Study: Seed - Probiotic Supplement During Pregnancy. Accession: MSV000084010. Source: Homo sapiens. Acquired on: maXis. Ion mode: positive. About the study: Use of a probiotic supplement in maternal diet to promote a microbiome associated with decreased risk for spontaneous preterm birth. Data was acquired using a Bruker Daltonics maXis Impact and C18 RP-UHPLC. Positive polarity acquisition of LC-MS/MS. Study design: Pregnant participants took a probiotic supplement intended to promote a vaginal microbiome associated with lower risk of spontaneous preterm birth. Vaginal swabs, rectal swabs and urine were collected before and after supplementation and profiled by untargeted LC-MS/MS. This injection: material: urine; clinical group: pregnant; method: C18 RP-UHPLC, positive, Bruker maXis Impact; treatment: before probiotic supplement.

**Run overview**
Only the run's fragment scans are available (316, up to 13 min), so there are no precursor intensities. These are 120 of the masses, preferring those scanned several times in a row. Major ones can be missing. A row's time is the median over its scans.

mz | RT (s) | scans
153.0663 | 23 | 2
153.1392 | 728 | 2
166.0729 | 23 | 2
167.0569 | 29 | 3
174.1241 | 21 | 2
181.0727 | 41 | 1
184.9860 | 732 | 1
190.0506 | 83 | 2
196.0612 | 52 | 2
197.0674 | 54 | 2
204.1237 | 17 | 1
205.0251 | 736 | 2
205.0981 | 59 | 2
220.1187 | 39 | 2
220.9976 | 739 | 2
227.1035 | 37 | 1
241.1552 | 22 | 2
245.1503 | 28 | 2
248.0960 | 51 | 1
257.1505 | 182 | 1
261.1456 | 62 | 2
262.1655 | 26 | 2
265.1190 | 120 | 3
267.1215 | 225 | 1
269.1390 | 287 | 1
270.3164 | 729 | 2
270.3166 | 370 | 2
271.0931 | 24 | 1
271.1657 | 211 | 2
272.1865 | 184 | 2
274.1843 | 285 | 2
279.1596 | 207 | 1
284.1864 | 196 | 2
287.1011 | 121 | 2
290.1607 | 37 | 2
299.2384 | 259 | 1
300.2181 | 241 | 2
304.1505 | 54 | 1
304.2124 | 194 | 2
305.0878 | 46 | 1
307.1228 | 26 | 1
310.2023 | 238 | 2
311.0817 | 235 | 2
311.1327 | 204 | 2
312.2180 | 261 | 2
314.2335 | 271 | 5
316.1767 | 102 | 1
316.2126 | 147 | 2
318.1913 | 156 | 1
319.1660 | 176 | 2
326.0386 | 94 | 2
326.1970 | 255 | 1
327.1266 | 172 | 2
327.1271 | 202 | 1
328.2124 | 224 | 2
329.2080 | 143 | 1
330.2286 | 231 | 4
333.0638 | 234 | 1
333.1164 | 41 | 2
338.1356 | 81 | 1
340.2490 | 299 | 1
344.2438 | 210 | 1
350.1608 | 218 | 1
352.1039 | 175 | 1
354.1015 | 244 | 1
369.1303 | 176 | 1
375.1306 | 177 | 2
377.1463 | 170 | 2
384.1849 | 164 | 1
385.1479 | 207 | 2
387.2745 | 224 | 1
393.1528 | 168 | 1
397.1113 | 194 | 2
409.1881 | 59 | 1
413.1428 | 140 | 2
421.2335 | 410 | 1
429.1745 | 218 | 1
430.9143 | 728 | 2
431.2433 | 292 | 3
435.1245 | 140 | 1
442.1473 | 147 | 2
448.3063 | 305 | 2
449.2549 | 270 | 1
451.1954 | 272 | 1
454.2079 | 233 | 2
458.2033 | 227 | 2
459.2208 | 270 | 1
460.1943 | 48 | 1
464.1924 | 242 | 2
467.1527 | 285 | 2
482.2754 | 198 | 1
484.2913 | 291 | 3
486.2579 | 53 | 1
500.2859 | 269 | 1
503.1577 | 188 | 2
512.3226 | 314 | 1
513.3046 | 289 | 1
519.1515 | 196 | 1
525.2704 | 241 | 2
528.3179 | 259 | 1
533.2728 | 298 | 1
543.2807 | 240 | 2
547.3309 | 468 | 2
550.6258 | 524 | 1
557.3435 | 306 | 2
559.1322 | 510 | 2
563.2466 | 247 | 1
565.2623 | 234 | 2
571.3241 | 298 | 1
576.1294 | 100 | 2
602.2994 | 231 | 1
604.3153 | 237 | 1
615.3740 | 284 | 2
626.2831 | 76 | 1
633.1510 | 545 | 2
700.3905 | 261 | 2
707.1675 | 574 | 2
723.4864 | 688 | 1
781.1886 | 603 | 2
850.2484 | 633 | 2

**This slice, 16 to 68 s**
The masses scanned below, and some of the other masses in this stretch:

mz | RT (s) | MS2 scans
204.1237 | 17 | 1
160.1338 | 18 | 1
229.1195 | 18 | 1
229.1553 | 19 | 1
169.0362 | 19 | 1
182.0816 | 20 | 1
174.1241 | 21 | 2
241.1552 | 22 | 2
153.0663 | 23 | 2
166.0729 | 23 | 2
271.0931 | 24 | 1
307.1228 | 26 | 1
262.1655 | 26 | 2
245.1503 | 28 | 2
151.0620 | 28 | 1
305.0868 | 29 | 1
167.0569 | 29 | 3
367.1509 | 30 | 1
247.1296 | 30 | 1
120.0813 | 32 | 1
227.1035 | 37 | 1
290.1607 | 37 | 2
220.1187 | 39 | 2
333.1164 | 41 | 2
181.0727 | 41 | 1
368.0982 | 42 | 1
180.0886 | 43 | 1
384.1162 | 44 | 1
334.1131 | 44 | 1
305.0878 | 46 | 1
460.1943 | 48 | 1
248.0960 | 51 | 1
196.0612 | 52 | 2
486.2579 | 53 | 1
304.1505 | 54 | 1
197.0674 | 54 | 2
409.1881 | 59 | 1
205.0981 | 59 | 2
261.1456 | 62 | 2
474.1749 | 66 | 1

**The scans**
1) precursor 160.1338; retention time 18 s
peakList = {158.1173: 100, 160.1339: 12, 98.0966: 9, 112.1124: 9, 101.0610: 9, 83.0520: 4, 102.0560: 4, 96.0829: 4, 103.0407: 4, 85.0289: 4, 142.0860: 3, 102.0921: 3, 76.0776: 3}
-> Tentative composition C8H18NO2+. This spectrum alone may not be enough to confirm it.

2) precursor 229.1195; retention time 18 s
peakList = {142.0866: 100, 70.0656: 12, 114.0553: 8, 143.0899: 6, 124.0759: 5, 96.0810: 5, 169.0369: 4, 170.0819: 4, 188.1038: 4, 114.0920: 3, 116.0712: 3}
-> Likely formula C10H16N2O4 ([M+H]+, ion C10H17N2O4+). Class: Carboxylic acids and derivatives.
Assigned peaks: 70.0656 C4H8N+; 96.0810 C6H10N+; 114.0553 C5H8NO2+; 124.0759 C7H10NO+; 142.0866 C7H12NO2+ loss of C3H5NO2; 170.0819 C8H12NO3+ loss of C2H5NO

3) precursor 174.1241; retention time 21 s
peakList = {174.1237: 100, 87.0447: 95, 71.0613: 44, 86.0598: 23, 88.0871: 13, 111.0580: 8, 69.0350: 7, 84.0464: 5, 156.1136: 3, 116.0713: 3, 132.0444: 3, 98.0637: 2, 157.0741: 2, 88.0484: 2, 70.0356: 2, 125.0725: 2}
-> Likely formula C7H15N3O2 ([M+H]+, ion C7H16N3O2+).
Assigned peaks: 71.0613 C3H7N2+; 86.0598 C4H8NO+ loss of C3H8N2O; 87.0447 C4H7O2+ loss of C3H9N3; 88.0871 C3H10N3+ loss of C4H6O2; 174.1237 C7H16N3O2+ (precursor)
Chance of each structure for C7H15N3O2 [M+H]+: 4-[[amino(dimethylamino)methylidene]amino]butanoic acid, CN(C)C(N)=NCCCC(=O)O 0.13; not listed 0.87

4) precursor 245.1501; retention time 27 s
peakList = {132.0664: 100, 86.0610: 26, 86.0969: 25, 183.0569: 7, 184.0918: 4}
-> [M+H]+ of C11H20N2O4; a weak lead is CC(C)CC(N)C(=O)N1CC(O)CC1C(=O)O or something close to it.
Assigned peaks: 86.0610 C4H8NO+; 86.0969 C5H12N+; 132.0664 C5H10NO3+

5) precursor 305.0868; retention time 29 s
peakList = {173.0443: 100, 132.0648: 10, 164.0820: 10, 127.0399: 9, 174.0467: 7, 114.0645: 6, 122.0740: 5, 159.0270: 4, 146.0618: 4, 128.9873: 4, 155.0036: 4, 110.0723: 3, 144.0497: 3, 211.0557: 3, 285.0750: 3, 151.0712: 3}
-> Ion formula C11H14N4NaO5+; adduct and structure open. Another ion of the same compound would help confirm this.
Assigned peaks: 127.0399 C6H7O3+; 159.0270 C4H8NaO5+; 164.0820 C8H10N3O+; 173.0443 C6H6N4NaO+

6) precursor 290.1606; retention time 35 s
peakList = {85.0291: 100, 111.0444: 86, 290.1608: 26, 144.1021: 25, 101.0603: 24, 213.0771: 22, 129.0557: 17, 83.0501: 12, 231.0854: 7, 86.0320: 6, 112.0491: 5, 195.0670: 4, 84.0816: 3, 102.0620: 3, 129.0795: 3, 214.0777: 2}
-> CAR 6:1;O2, C13H23NO6, [M+H]+ (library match).
Assigned peaks: 83.0501 C5H7O+; 85.0291 C4H5O2+; 101.0603 C5H9O2+; 111.0444 C6H7O2+; 129.0557 C6H9O3+; 144.1021 C7H14NO2+; 195.0670 C10H11O4+; 213.0771 C10H13O5+; 290.1608 C13H24NO6+ (precursor)

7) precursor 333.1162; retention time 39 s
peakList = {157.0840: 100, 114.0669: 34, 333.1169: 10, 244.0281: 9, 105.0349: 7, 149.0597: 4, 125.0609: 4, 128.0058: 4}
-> Tentative composition C12H22NaO9+. This scan alone may not settle the call.
Assigned peaks: 105.0349 C7H5O+; 125.0609 C7H9O2+; 149.0597 C9H9O2+; 157.0840 C6H14NaO3+; 333.1169 C12H22NaO9+ (precursor)

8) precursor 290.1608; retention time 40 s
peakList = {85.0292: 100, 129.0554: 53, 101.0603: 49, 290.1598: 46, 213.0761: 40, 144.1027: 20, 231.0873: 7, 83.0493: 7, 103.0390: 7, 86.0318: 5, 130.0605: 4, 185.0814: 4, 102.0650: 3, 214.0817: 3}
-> Tentatively the lipid CAR 6:1;O2 (C13H23NO6, [M+H]+).
Assigned peaks: 83.0493 C5H7O+; 85.0292 C4H5O2+; 101.0603 C5H9O2+; 103.0390 C4H7O3+; 129.0554 C6H9O3+; 144.1027 C7H14NO2+; 213.0761 C10H13O5+; 231.0873 C10H15O6+ loss of C3H9N; 290.1598 C13H24NO6+ (precursor)

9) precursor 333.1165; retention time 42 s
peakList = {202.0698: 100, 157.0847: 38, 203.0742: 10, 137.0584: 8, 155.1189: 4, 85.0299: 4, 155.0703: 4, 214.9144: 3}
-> Tentative composition C12H22NaO9+. This scan alone may not settle the call.

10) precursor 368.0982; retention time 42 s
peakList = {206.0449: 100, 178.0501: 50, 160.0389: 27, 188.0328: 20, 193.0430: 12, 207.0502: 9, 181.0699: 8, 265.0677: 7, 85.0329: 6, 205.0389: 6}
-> Likely formula C16H17NO9 ([M+H]+, ion C16H18NO9+).
Assigned peaks: 178.0501 C9H8NO3+; 188.0328 C7H8O6+•; 206.0449 C10H8NO4+
Chance of each structure for C16H17NO9 [M+H]+: Xanthurenate-8-O-glucoside, O=C(O)c1cc(O)c2cccc(OC3OC(CO)C(O)C(O)C3O)c2n1 0.16; not listed 0.84

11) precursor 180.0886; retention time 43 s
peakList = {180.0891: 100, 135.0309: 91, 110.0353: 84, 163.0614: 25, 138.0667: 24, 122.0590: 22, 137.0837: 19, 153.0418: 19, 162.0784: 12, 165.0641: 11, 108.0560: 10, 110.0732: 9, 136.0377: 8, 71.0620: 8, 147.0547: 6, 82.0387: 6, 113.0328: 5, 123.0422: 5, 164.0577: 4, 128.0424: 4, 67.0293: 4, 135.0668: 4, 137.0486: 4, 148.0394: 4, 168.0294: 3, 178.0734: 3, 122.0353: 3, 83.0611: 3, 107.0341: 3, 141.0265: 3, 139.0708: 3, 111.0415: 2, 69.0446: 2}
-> Likely formula C7H9N5O ([M+H]+, ion C7H10N5O+). Class: Imidazopyrimidines.
Assigned peaks: 67.0293 C3H3N2+; 108.0560 C5H6N3+ loss of C2H4N2O; 110.0353 C4H4N3O+ loss of C3H6N2; 122.0590 C5H6N4+•; 135.0309 C5H3N4O+ loss of C2H7N; 135.0668 C6H7N4+ loss of CH3NO; 137.0837 C6H9N4+ loss of HNCO; 138.0667 C6H8N3O+ loss of CH2N2; 162.0784 C7H8N5+ loss of H2O; 163.0614 C7H7N4O+ loss of NH3; 164.0577 C6H6N5O+ loss of CH4; 180.0891 C7H10N5O+ (precursor)
Chance of each structure for C7H9N5O [M+H]+: CN(C)c1nc2nc[nH]c2c(=O)[nH]1 0.32; not listed 0.68

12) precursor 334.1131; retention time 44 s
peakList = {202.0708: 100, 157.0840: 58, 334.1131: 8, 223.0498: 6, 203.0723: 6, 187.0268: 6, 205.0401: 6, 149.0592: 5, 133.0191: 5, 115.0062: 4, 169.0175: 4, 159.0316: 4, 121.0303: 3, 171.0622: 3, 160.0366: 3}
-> Likely formula C12H17N5O5 ([M+Na]+, ion C12H17N5NaO5+). Class: Purine nucleosides. This scan alone may not settle the call.
Assigned peaks: 157.0840 C6H14NaO3+; 202.0708 C7H9N5NaO+; 334.1131 C12H17N5NaO5+ (precursor)

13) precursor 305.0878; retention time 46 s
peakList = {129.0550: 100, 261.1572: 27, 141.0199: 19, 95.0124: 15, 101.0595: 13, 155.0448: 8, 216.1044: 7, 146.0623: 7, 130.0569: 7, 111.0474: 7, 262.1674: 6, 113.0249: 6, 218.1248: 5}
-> Likely formula C12H16O9 ([M+H]+, ion C12H17O9+). This scan alone may not settle the call.
Assigned peaks: 95.0124 C5H3O2+; 101.0595 C5H9O2+; 129.0550 C6H9O3+
Chance of each structure for C12H16O9 [M+H]+: CC1=C(OC2OC(C(=O)O)C(O)C(O)C2O)C(=O)C(C)O1 (in silico) 0.11; not listed 0.89

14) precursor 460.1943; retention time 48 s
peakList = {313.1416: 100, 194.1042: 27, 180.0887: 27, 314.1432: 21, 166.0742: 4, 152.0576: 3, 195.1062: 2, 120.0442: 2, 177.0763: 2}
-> 5-methyltetrahydrofolic acid, CN1c2c(nc(N)[nH]c2=O)NCC1CNc1ccc(C(=O)NC(CCC(=O)O)C(=O)O)cc1; C20H25N7O6, [M+H]+. No standard was run.
Assigned peaks: 180.0887 C7H10N5O+ from *C1CNc2nc(N)[nH]c(=O)c2N1C; 194.1042 C8H12N5O+ from *CC1CNc2nc(N)[nH]c(=O)c2N1C
Chance of each structure for C20H25N7O6 [M+H]+: 5-methyltetrahydrofolic acid, CN1c2c(nc(N)[nH]c2=O)NCC1CNc1ccc(C(=O)NC(CCC(=O)O)C(=O)O)cc1 0.94; not listed 0.06

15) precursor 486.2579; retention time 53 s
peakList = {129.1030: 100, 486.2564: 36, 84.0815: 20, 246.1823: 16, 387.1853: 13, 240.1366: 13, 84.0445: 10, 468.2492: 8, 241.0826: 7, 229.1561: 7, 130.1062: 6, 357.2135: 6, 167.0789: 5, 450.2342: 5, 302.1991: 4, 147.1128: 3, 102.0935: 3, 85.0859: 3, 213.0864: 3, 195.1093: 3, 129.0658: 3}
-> Ion formula C21H36N5O8+; adduct and structure open.
Assigned peaks: 84.0445 C4H6NO+; 84.0815 C5H10N+; 129.1030 C6H13N2O+; 229.1561 C11H21N2O3+; 240.1366 C13H20O4+•; 241.0826 C10H13N2O5+; 246.1823 C11H24N3O3+; 302.1991 C16H24N5O+; 357.2135 C16H29N4O5+; 468.2492 C21H34N5O7+ loss of H2O; 486.2564 C21H36N5O8+ (precursor)

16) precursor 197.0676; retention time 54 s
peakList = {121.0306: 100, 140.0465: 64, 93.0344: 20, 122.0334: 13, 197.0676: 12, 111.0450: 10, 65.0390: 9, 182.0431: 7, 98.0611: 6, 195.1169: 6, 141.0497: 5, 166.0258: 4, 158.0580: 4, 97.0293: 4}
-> Tentatively 1,7-dimethyluric acid, Cn1c(=O)[nH]c2[nH]c(=O)n(C)c2c1=O (C7H8N4O3, [M+H]+).

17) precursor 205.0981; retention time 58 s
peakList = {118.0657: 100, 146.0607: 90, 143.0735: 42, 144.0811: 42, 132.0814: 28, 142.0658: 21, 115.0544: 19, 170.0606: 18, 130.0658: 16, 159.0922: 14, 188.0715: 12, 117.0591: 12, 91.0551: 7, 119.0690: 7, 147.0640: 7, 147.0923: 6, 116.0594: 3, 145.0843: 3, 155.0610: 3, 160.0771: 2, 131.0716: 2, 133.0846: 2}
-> Tryptophan, C11H12N2O2, [M+H]+, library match (level 2). SMILES c1ccc2[nH]cc(CC(N)C(=O)O)c2c1. Belongs to Organoheterocyclic compounds / Indoles and derivatives.
Assigned peaks: 91.0551 C7H7+; 115.0544 C9H7+ loss of C2H6N2O2; 118.0657 C8H8N+ from *c1c[nH]c2ccccc12; 130.0658 C9H8N+ indolylmethyl (quinolinium); 132.0814 C9H10N+ from *Cc1c[nH]c2ccccc12; 142.0658 C10H8N+ loss of CH5NO2; 143.0735 C10H9N+•; 144.0811 C10H10N+ loss of CH3NO2; 146.0607 C9H8NO+ loss of C2H5NO; 159.0922 C10H11N2+ tryptophan immonium; 170.0606 C11H8NO+ loss of H2O + NH3; 188.0715 C11H10NO2+ loss of NH3

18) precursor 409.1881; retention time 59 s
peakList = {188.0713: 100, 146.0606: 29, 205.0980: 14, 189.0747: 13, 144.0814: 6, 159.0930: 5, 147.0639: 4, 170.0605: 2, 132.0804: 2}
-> Appears at about the same time as scan 17, and together they fit one molecule, C11H12N2O2, as [M+H]+ there and [2M+H]+ here. The ion is then C22H25N4O4+.
Assigned peaks: 144.0814 C10H10N+; 146.0606 C9H8NO+; 159.0930 C10H11N2+; 188.0713 C11H10NO2+; 205.0980 C11H13N2O2+

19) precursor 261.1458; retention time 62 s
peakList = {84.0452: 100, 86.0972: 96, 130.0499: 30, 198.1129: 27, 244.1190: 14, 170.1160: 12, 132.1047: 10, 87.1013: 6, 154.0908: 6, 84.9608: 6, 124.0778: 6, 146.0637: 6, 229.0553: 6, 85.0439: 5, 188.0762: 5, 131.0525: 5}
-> [M+H]+ of C11H20N2O5; a weak lead is gamma-Glutamylleucine, CC(C)CC(NC(=O)CCC(N)C(=O)O)C(=O)O or something close to it.
Assigned peaks: 84.0452 C4H6NO+; 86.0972 C5H12N+; 130.0499 C5H8NO3+; 198.1129 C10H16NO3+ loss of CH5NO2; 244.1190 C11H18NO5+ loss of NH3

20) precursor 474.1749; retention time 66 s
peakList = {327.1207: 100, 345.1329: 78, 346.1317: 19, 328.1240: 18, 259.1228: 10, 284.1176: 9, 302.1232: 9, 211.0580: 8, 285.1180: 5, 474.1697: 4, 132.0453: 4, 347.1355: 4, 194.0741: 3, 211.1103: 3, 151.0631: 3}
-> [M+H]+ of C20H23N7O7, probably Folinic acid, Nc1nc(=O)c2c([nH]1)NCC(CNc1ccc(C(=O)NC(CCC(=O)O)C(=O)O)cc1)N2C=O. Class: Carboxylic acids and derivatives.
Assigned peaks: 132.0453 C8H6NO+; 211.0580 C6H7N6O3+; 345.1329 C15H17N6O4+; 346.1317 C19H16N5O2+; 474.1697 C20H24N7O7+ (precursor)
Chance of each structure for C20H23N7O7 [M+H]+: Folinic acid, Nc1nc(=O)c2c([nH]1)NCC(CNc1ccc(C(=O)NC(CCC(=O)O)C(=O)O)cc1)N2C=O 0.74; CN1C(=O)c2nc(N)nc(=O)n2CC1CNc1ccc(C(=O)NC(CCC(=O)O)C(=O)O)cc1 0.05; 10-Formyltetrahydrofolate, Nc1nc2c(c(=O)[nH]1)NC(CN(C=O)c1ccc(C(=O)NC(CCC(=O)O)C(=O)O)cc1)CN2 0.03; not listed 0.18

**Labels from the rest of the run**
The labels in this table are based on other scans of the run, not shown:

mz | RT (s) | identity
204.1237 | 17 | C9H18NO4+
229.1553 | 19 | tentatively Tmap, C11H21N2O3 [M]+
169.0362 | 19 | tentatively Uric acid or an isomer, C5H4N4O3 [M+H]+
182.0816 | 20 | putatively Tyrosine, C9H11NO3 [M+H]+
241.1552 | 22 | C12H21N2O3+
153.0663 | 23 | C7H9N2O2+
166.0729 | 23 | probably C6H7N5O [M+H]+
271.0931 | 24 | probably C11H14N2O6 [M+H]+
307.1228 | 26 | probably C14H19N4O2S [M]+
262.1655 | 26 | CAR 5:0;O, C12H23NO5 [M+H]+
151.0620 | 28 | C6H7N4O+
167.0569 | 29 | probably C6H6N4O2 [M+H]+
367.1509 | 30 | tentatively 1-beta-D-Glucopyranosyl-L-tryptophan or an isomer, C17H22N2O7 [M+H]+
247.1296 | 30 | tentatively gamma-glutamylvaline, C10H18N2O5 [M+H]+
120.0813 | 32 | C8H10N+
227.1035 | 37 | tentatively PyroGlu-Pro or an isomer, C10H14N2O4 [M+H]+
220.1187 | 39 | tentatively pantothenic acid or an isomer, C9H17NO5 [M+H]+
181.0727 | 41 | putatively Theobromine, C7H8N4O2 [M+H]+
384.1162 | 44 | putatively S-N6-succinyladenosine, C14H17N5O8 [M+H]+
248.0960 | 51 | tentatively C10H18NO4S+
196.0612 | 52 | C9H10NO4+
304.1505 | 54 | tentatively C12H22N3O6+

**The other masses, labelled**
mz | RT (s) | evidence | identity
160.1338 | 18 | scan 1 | tentatively C8H18NO2+
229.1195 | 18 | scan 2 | probably C10H16N2O4 [M+H]+
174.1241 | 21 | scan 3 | probably C7H15N3O2 [M+H]+
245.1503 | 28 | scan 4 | tentatively CC(C)CC(N)C(=O)N1CC(O)CC1C(=O)O or an isomer, C11H20N2O4 [M+H]+
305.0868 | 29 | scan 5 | probably C11H14N4NaO5+
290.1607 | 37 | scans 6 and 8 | putatively CAR 6:1;O2, C13H23NO6 [M+H]+
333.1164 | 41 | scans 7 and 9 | tentatively C12H22NaO9+
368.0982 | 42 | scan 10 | probably C16H17NO9 [M+H]+
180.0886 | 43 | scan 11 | probably C7H9N5O [M+H]+
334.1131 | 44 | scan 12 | probably C12H17N5O5 [M+Na]+
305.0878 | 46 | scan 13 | probably C12H16O9 [M+H]+
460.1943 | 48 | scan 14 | 5-methyltetrahydrofolic acid, C20H25N7O6 [M+H]+
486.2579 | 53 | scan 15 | C21H36N5O8+
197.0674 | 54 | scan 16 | tentatively 1,7-dimethyluric acid, C7H8N4O3 [M+H]+
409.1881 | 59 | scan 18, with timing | probably [2M+H]+ of the molecule that gives 205.0981 (putatively Tryptophan)
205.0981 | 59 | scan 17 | putatively Tryptophan, C11H12N2O2 [M+H]+
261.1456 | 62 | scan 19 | tentatively gamma-Glutamylleucine or an isomer, C11H20N2O5 [M+H]+
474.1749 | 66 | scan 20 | likely Folinic acid, C20H23N7O7 [M+H]+

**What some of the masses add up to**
- At 59 s, 2 masses probably come from one molecule, putatively Tryptophan (C11H12N2O2): 205.0981 [M+H]+ and 409.1881 [2M+H]+.